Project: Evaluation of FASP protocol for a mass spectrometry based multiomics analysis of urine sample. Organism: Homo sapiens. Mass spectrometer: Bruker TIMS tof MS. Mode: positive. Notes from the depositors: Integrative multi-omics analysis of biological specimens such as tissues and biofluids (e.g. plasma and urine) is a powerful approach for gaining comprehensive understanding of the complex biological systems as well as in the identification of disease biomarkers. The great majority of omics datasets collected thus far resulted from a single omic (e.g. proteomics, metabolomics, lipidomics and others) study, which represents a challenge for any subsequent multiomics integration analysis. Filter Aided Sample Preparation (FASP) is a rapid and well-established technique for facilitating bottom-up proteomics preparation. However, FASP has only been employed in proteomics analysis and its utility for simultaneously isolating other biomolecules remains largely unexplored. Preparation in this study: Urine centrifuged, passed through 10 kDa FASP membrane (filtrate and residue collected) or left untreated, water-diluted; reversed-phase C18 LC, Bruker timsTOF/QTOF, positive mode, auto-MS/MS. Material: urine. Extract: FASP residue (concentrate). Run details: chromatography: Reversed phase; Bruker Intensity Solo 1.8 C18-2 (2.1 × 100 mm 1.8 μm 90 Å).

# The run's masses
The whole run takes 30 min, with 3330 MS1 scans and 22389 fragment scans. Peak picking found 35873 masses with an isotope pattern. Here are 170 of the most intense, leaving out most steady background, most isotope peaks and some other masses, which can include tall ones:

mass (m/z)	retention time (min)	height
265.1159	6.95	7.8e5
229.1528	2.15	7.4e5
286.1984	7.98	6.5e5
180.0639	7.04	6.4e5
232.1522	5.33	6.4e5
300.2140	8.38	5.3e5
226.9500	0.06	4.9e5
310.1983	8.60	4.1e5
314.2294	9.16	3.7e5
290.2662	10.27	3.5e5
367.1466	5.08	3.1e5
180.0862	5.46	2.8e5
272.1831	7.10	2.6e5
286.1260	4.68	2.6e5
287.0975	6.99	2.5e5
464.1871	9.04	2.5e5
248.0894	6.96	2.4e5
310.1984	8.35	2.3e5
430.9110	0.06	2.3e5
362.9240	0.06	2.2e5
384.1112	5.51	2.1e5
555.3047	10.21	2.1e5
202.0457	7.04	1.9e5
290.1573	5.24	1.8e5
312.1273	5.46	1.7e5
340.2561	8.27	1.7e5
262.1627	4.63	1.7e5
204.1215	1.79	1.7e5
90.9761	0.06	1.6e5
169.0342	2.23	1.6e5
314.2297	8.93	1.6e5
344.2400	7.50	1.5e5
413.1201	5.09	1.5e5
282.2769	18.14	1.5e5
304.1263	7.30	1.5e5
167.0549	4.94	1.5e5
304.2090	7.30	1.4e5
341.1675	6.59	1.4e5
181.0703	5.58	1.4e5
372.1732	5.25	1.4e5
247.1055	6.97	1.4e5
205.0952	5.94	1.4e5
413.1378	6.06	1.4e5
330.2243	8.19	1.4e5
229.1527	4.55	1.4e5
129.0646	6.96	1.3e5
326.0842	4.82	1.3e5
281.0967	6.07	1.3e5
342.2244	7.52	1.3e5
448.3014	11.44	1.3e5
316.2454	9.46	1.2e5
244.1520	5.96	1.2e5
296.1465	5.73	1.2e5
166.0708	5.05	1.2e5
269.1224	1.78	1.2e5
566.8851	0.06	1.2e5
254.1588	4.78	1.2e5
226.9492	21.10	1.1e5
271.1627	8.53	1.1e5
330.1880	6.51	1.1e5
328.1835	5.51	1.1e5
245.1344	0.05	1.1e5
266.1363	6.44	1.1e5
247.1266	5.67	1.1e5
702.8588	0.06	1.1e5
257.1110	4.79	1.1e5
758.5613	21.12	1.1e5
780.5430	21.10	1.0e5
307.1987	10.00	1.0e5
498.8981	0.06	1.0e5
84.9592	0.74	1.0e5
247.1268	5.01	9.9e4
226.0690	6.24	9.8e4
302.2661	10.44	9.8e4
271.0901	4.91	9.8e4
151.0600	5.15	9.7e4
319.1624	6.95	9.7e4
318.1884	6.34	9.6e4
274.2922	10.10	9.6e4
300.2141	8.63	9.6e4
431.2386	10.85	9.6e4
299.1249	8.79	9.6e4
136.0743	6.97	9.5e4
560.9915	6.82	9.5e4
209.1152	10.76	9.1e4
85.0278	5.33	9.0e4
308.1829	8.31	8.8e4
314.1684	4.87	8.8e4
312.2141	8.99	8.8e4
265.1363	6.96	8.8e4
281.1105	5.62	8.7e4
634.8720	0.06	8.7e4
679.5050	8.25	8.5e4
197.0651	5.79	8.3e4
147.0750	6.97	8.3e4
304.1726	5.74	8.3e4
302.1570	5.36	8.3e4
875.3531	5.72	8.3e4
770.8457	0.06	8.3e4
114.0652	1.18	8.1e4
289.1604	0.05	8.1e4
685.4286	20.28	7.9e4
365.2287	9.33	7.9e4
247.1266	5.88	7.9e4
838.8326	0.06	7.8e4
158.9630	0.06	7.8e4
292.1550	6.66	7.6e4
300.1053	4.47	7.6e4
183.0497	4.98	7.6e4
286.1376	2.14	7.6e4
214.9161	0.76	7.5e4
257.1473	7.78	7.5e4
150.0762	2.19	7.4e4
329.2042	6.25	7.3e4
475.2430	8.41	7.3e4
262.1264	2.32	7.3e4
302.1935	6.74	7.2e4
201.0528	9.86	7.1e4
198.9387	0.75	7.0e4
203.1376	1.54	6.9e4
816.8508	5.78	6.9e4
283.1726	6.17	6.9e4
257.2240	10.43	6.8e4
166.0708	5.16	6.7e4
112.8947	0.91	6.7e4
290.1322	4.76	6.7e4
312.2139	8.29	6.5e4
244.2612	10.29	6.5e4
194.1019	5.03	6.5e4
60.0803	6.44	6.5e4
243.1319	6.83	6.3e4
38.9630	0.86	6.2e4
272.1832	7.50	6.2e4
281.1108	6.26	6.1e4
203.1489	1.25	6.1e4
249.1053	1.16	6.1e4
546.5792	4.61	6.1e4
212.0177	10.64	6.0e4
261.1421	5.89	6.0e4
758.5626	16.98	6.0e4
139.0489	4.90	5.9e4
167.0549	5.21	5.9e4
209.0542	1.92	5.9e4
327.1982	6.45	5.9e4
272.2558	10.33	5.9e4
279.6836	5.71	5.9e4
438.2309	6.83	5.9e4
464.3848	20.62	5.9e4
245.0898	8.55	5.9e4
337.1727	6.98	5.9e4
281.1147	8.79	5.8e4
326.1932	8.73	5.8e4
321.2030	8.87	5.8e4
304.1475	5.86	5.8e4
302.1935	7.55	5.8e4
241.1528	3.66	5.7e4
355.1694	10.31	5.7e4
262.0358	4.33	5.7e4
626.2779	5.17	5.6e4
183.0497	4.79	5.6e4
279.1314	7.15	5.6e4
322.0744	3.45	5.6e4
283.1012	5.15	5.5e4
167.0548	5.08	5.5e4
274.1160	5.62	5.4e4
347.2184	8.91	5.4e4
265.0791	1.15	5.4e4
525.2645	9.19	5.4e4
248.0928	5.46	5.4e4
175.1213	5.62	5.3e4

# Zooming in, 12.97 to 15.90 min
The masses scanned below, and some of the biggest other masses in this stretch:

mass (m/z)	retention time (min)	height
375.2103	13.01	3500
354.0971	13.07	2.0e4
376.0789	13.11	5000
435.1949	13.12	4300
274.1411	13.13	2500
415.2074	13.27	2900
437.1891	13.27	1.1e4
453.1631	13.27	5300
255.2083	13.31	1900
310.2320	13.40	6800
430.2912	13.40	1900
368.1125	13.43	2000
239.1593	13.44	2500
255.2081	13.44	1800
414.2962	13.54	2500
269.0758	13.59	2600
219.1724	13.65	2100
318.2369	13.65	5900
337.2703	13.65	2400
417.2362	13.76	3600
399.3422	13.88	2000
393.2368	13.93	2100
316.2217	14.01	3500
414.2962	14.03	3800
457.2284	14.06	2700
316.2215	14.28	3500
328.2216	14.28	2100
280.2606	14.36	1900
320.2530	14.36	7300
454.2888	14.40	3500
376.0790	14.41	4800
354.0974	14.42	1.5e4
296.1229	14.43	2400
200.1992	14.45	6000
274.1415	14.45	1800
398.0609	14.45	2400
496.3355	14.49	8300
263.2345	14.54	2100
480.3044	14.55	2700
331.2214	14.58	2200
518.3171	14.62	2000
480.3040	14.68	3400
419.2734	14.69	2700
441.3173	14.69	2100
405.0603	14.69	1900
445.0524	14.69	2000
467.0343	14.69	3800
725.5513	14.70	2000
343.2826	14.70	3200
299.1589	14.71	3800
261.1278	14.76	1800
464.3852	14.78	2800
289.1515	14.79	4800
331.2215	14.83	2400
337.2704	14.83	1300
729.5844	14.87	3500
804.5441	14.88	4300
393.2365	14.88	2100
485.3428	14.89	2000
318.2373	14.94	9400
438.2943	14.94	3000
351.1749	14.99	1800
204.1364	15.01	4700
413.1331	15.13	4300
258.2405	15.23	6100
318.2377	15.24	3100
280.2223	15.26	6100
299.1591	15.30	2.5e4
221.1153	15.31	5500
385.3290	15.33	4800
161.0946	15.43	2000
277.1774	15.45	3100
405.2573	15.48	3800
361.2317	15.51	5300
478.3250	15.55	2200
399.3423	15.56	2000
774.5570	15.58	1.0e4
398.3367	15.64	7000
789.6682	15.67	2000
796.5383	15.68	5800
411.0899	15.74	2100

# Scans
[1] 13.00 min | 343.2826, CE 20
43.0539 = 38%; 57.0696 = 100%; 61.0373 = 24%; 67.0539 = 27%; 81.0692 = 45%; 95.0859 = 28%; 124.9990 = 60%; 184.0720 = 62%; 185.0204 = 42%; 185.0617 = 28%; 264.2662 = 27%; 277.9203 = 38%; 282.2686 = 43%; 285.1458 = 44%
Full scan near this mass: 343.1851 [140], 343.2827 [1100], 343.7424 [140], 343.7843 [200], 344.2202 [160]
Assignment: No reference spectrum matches. No confident formula. Small ions: 81.0692 C6H9+, 67.0539 C5H7+, 57.0696 C4H9+, 43.0539 C3H7+. The spectrum may be mixed.

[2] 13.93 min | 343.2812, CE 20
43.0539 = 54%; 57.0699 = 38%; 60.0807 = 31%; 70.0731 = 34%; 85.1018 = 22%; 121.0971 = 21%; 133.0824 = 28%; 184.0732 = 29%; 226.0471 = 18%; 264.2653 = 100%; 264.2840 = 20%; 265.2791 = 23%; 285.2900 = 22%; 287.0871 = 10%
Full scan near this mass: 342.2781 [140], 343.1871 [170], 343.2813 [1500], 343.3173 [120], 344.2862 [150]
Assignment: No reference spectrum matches. No confident formula. Small ions: 60.0807 C3H10N+, 57.0699 C4H9+, 43.0539 C3H7+.

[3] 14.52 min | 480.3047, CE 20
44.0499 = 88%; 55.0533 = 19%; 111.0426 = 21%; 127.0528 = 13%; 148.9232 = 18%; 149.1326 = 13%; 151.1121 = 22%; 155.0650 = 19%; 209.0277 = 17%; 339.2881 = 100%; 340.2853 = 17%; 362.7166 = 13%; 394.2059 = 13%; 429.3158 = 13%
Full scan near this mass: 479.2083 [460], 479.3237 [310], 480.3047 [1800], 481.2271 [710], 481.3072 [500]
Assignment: lysophosphatidylethanolamine; LPE 18:1; C23H46NO7P; [M+H]+. The chain is known only by its carbons and double bonds.
Assigned peaks: 127.0528 C10H7+; 111.0426 C6H7O2+; 55.0533 C4H7+; 44.0499 C2H6N+

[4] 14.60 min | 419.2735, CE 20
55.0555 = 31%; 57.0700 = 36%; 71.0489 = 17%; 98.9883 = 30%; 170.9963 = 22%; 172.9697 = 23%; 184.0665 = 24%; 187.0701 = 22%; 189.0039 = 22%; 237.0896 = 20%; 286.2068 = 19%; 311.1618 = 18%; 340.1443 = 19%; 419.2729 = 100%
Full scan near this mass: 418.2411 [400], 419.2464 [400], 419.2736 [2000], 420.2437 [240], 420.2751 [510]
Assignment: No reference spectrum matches. No confident formula. Small ions: 71.0489 C4H7O+, 57.0700 C4H9+.

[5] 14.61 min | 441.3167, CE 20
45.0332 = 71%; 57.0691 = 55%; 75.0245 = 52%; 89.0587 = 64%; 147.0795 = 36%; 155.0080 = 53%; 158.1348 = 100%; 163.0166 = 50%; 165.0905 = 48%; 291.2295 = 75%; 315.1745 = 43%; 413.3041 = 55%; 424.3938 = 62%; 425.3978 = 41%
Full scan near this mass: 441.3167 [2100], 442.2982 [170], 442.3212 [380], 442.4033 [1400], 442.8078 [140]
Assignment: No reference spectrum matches. No confident formula. Small ions: 89.0587 C4H9O2+, 57.0691 C4H9+, 45.0332 C2H5O+. Commonly read as 89.0587 (polyethylene glycol unit), though other structures fit.

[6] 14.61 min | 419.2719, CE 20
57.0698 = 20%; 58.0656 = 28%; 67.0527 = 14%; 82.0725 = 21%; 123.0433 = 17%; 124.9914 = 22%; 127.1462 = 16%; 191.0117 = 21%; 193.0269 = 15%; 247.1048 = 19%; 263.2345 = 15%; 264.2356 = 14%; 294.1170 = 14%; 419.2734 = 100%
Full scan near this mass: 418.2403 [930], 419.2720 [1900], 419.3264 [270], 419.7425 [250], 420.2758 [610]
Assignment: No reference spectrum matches. No confident formula. Small ions: 123.0433 C7H7O2+, 57.0698 C4H9+.

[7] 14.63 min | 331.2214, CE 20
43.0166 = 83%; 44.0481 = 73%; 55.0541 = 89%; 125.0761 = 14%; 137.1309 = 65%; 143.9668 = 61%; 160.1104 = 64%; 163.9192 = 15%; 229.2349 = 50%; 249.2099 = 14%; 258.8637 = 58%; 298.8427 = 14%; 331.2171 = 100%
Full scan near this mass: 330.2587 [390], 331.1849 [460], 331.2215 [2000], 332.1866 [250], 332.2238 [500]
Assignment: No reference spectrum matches. No confident formula. Small ions: 55.0541 C4H7+.

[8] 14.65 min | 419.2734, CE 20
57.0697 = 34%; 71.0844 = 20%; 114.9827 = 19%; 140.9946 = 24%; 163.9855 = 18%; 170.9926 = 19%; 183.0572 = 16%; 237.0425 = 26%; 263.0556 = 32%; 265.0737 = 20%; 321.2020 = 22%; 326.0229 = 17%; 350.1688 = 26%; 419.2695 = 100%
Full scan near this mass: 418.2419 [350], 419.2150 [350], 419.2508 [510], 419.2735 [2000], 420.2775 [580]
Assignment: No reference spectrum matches. No confident formula. Small ions: 57.0697 C4H9+.

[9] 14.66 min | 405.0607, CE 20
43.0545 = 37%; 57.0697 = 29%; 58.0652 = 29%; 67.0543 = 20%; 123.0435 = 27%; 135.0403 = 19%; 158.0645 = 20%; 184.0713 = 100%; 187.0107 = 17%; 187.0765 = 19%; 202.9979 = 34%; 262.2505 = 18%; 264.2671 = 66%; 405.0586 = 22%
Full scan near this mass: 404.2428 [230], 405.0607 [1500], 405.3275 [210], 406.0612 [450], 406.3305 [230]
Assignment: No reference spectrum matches. No confident formula. Small ions: 123.0435 C7H7O2+, 58.0652 C3H8N+, 57.0697 C4H9+.

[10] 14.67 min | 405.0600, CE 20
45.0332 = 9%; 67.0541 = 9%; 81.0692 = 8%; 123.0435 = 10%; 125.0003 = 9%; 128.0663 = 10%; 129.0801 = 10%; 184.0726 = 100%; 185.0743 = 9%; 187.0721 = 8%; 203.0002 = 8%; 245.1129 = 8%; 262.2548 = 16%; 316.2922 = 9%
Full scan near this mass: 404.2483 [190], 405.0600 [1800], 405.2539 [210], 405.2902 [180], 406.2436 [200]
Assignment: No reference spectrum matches. Candidate ion formulas, none certain: C11H23N2O8P2S+, score 0.30. Small ions: 123.0435 C7H7O2+, 81.0692 C6H9+, 67.0541 C5H7+, 45.0332 C2H5O+.

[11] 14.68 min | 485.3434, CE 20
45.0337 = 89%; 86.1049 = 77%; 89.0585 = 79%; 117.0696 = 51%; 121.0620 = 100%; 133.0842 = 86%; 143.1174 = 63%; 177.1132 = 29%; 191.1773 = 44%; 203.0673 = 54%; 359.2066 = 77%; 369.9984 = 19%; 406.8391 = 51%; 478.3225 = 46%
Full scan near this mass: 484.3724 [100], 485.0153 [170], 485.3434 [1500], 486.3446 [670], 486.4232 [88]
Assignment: Ion formula probably C27H49O7+. The call may need more than this one scan.

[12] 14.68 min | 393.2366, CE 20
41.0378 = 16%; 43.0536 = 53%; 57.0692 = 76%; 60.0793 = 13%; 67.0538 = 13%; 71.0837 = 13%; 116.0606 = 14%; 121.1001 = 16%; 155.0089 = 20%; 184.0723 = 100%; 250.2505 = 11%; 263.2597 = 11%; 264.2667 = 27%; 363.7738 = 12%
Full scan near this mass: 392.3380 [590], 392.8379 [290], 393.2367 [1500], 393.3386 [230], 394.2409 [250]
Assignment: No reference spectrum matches. No confident formula. Small ions: 121.1001 C9H13+, 67.0538 C5H7+, 57.0692 C4H9+, 43.0536 C3H7+, 41.0378 C3H5+.

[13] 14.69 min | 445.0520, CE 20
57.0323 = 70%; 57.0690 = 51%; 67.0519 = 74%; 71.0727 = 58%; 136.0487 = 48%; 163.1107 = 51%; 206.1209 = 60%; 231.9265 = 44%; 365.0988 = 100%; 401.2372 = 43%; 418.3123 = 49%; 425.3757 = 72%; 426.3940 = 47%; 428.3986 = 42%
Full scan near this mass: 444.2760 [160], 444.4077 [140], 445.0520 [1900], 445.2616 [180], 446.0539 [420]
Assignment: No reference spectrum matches. No confident formula. Small ions: 163.1107 C11H15O+, 57.0690 C4H9+.

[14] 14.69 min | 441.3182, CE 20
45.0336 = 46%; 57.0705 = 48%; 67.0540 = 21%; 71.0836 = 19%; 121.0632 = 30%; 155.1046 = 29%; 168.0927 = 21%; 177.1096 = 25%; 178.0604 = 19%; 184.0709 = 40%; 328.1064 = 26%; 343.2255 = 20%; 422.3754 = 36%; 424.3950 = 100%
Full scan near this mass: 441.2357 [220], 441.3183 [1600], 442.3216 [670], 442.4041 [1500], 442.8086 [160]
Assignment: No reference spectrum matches. No confident formula. Small ions: 67.0540 C5H7+, 45.0336 C2H5O+.

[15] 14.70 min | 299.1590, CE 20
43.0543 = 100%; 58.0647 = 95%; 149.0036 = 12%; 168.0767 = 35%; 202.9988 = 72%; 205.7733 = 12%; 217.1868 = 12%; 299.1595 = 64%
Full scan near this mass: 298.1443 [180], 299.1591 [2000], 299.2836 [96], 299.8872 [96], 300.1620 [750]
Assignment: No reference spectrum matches. No confident formula. Small ions: 58.0647 C3H8N+, 43.0543 C3H7+.

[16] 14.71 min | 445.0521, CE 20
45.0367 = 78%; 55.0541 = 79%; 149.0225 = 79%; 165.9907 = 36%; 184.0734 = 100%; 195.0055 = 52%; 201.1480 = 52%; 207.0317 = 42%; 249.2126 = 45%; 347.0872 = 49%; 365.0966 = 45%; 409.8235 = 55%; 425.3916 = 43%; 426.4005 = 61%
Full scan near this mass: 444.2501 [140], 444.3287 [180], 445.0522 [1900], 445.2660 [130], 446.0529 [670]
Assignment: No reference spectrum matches. No confident formula. Losses from the precursor: SO3 to 365.0966. Small ions: 55.0541 C4H7+.

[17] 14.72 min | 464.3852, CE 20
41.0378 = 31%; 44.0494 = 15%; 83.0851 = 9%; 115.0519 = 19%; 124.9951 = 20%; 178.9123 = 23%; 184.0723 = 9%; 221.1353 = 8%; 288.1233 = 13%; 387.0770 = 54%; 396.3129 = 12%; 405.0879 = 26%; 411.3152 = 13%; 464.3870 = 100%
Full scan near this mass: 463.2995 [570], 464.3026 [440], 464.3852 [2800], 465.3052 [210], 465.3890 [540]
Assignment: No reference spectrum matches. No confident formula. Small ions: 83.0851 C6H11+, 44.0494 C2H6N+, 41.0378 C3H5+.

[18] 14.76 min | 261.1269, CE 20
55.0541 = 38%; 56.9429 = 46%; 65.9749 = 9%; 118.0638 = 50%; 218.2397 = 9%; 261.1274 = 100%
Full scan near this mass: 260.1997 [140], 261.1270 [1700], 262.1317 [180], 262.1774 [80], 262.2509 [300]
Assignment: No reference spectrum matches. No confident formula. Small ions: 55.0541 C4H7+.

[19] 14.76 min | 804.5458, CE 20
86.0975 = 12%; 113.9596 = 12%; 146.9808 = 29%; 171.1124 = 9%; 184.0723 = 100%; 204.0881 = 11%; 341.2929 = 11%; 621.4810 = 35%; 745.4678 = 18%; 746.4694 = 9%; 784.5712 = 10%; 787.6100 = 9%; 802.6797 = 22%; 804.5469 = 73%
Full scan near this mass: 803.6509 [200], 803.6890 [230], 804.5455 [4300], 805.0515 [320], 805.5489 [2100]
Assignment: Likely the lipid PC 38:7 (C46H78NO8P, [M+H]+). Confidence 0.79.
Assigned peaks: 804.5469 C46H79NO8P+ (precursor); 621.4810 C34H70O7P+; 184.0723 C5H15NO4P+

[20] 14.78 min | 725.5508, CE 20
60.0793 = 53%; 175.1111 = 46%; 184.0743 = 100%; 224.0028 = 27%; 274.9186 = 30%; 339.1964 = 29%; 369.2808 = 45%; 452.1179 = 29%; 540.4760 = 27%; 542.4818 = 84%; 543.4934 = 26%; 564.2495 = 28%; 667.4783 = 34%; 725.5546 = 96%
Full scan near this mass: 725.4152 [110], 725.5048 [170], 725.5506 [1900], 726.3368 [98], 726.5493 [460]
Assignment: Ion formula probably C41H78N2O6P+. This scan alone may not settle the call.

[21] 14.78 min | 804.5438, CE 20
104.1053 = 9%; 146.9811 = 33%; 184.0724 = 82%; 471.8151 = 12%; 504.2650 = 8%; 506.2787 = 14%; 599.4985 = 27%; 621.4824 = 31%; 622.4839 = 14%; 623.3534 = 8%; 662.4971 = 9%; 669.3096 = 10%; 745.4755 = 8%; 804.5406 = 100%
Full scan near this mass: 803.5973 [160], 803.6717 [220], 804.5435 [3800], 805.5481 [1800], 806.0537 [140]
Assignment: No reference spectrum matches. No confident formula.

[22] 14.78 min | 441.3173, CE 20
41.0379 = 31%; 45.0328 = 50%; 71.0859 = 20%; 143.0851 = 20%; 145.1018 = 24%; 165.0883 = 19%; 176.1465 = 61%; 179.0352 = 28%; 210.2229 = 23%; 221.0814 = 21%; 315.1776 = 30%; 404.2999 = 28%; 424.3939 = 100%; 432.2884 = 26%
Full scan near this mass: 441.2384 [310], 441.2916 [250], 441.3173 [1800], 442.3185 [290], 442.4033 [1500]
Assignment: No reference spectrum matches. No confident formula. Small ions: 45.0328 C2H5O+, 41.0379 C3H5+.

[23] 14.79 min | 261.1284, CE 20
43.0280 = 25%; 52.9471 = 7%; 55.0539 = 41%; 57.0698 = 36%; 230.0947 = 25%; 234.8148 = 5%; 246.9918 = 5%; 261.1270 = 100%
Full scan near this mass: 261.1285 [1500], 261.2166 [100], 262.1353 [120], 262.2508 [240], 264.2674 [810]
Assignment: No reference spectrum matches. No confident formula. Small ions: 57.0698 C4H9+, 55.0539 C4H7+.

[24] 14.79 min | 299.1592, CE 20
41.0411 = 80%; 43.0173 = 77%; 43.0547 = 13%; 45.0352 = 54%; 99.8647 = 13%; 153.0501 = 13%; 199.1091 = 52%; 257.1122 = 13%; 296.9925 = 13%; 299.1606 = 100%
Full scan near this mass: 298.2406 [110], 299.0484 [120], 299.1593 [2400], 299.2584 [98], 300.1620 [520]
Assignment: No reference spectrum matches. No confident formula. Losses from the precursor: C3H6 to 257.1122. Small ions: 43.0173 C2H3O+.

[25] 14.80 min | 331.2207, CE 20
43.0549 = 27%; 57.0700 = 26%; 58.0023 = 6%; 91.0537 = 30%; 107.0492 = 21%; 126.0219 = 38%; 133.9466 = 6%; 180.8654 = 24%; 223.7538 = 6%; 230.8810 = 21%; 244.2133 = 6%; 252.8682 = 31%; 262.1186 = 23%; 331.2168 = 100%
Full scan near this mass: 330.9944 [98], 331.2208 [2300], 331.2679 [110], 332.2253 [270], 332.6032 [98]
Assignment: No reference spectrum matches. No confident formula. Small ions: 91.0537 C7H7+, 57.0700 C4H9+. Commonly read as 91.0537 (benzyl or tropylium), though other structures fit.

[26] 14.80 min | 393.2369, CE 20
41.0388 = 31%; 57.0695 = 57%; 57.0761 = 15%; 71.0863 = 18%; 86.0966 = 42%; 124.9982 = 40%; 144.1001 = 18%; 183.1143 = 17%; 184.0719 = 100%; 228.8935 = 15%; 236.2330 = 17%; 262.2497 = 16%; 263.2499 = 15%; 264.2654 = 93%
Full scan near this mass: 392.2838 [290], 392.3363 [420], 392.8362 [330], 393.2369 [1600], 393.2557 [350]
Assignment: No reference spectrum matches. No confident formula. Small ions: 57.0695 C4H9+, 41.0388 C3H5+.

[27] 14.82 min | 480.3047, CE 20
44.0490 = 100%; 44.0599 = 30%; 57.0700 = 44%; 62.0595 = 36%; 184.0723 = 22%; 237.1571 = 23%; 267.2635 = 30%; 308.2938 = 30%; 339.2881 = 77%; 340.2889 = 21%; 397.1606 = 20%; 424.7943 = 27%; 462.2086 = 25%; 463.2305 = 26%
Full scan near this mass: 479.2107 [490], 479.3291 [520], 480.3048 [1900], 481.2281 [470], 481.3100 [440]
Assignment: The ion is C23H47NO7P+.

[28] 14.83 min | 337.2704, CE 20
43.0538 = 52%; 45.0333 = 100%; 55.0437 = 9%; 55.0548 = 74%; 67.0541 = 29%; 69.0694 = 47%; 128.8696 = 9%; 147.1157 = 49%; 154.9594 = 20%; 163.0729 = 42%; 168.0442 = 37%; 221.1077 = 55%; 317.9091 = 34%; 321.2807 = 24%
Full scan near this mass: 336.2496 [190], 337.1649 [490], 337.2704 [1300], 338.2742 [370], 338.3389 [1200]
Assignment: A weak lead: MG 18:2, C21H38O4, [M+H-H2O]+.

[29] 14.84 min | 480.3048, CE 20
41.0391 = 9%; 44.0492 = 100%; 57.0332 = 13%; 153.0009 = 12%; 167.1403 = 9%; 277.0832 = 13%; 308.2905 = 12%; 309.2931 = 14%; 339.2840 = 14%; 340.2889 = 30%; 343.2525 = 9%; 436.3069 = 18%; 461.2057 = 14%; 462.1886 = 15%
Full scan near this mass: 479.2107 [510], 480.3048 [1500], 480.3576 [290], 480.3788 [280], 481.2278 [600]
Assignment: The ion is C23H47NO7P+. This scan alone may not settle the call.

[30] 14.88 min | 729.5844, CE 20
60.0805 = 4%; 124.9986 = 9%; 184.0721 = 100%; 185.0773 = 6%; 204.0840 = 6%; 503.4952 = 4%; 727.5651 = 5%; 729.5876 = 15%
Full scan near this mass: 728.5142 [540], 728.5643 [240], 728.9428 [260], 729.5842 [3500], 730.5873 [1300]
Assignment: Likely the lipid SM 36:2;O2 (C41H81N2O6P, [M+H]+). Confidence 0.90.
Assigned peaks: 729.5876 C41H82N2O6P+ (precursor); 184.0721 C5H15NO4P+; 124.9986 C2H6O4P+; 60.0805 C3H10N+

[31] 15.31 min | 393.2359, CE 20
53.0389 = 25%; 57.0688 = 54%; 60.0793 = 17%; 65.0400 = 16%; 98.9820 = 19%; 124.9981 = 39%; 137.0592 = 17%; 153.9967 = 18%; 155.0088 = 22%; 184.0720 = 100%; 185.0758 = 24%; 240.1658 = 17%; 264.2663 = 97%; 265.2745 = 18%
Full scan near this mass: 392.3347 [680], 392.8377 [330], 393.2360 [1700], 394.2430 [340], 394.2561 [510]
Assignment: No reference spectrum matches. No confident formula. Small ions: 137.0592 C8H9O2+.

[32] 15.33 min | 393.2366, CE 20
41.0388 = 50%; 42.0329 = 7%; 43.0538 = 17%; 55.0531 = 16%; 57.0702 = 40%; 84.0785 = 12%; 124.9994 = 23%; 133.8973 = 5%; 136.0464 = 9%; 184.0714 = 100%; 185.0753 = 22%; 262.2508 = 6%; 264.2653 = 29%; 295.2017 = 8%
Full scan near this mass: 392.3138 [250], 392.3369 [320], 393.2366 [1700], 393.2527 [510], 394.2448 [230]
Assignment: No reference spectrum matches. No confident formula. Small ions: 43.0538 C3H7+, 41.0388 C3H5+. The spectrum may be mixed.

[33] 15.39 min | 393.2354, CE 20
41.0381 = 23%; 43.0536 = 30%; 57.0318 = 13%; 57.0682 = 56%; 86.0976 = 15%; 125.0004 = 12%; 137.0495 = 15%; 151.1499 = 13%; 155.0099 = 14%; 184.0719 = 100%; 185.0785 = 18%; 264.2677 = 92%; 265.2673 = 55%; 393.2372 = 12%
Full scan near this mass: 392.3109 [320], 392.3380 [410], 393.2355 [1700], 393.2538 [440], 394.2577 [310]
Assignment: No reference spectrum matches. No confident formula. Small ions: 43.0536 C3H7+, 41.0381 C3H5+.

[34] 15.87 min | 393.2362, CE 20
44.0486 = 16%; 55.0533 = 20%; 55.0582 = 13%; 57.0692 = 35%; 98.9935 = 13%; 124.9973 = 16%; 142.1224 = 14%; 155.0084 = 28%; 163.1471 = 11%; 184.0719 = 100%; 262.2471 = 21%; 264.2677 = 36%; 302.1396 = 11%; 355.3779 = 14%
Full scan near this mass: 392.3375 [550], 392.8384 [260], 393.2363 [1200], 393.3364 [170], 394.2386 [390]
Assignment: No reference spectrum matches. No confident formula. Small ions: 163.1471 C12H19+, 57.0692 C4H9+, 55.0533 C4H7+. The spectrum may be mixed.

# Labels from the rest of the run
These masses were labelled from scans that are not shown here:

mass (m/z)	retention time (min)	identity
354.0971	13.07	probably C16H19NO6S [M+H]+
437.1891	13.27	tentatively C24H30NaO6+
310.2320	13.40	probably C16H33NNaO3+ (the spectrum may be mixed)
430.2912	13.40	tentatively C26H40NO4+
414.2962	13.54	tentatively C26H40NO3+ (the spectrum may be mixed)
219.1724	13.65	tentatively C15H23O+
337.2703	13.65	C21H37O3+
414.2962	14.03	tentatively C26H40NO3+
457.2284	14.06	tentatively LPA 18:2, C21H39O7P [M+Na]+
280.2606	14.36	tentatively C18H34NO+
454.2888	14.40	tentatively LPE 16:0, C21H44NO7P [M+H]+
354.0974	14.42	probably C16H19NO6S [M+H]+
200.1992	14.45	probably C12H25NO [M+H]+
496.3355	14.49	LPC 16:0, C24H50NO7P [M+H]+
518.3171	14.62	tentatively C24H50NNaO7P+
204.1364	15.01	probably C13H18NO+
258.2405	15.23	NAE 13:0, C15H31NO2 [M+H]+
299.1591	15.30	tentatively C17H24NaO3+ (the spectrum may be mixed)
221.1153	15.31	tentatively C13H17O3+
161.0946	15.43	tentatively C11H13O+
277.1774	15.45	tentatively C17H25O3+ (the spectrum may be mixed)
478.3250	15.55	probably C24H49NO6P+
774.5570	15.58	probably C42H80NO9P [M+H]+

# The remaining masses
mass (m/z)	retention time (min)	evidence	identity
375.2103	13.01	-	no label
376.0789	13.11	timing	probably [M+Na]+ of the molecule that gives 354.0971 (C16H19NO6S)
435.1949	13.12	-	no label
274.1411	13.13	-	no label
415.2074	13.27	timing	probably [M+H]+ of the molecule that gives 437.1891 (tentatively C24H30O6)
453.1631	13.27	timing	probably [M+K]+ of the molecule that gives 437.1891 (tentatively C24H30O6)
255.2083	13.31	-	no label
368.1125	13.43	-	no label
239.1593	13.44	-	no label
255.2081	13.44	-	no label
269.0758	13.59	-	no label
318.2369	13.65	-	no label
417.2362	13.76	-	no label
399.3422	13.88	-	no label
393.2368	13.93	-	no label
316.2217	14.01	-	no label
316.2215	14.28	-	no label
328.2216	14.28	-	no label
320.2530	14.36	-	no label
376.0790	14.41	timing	probably [M+Na]+ of the molecule that gives 354.0974 (C16H19NO6S)
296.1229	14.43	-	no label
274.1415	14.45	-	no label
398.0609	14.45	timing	probably [M+2Na-H]+ of the molecule that gives 354.0974 (C16H19NO6S)
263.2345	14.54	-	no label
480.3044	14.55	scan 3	LPE 18:1, C23H46NO7P [M+H]+
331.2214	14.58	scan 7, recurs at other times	no label (perhaps background, or a peak's tail)
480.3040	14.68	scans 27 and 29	probably C23H47NO7P+
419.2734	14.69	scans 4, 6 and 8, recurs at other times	no label (perhaps background, or a peak's tail)
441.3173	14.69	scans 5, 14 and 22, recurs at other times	no label (perhaps background, or a peak's tail)
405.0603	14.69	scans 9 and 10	no label
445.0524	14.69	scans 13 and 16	no label
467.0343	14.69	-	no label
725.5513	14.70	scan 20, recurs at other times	tentatively C41H78N2O6P+ (perhaps background, or a peak's tail)
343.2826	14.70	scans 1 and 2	no label
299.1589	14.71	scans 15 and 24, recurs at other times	no label (perhaps background, or a peak's tail)
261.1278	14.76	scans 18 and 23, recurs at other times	no label (perhaps background, or a peak's tail)
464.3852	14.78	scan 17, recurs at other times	no label (perhaps background, or a peak's tail)
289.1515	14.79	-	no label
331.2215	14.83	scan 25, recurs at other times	no label (perhaps background, or a peak's tail)
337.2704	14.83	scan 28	tentatively MG 18:2, C21H38O4 [M+H-H2O]+
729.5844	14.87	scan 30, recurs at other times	likely SM 36:2;O2, C41H81N2O6P [M+H]+ (perhaps background, or a peak's tail)
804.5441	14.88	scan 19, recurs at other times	likely PC 38:7, C46H78NO8P [M+H]+ (perhaps background, or a peak's tail)
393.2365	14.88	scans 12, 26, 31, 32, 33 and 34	no label
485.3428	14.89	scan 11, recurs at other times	tentatively C27H49O7+ (perhaps background, or a peak's tail)
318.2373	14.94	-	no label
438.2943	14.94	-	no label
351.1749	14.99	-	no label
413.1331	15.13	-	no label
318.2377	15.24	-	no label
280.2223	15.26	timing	probably [M+Na]+ of the molecule that gives 258.2405 (NAE 13:0)
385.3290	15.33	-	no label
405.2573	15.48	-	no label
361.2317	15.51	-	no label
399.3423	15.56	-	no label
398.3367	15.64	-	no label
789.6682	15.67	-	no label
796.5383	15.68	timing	probably [M+Na]+ of the molecule that gives 774.5570 (C42H80NO9P)
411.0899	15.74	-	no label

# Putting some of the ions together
- At 13.07 min, 2 masses probably come from one molecule, C16H19NO6S: 354.0971 [M+H]+ and 376.0789 [M+Na]+.
- At 13.27 min, 3 masses probably come from one molecule, C24H30O6: 437.1891 [M+Na]+, 415.2074 [M+H]+ and 453.1631 [M+K]+.
- At 14.42 min, 3 masses probably come from one molecule, C16H19NO6S: 354.0974 [M+H]+, 376.0790 [M+Na]+ and 398.0609 [M+2Na-H]+.
- At 15.23 min, 2 masses probably come from one molecule, NAE 13:0 (C15H31NO2): 258.2405 [M+H]+ and 280.2223 [M+Na]+.
- At 15.58 min, 2 masses probably come from one molecule, C42H80NO9P: 774.5570 [M+H]+ and 796.5383 [M+Na]+.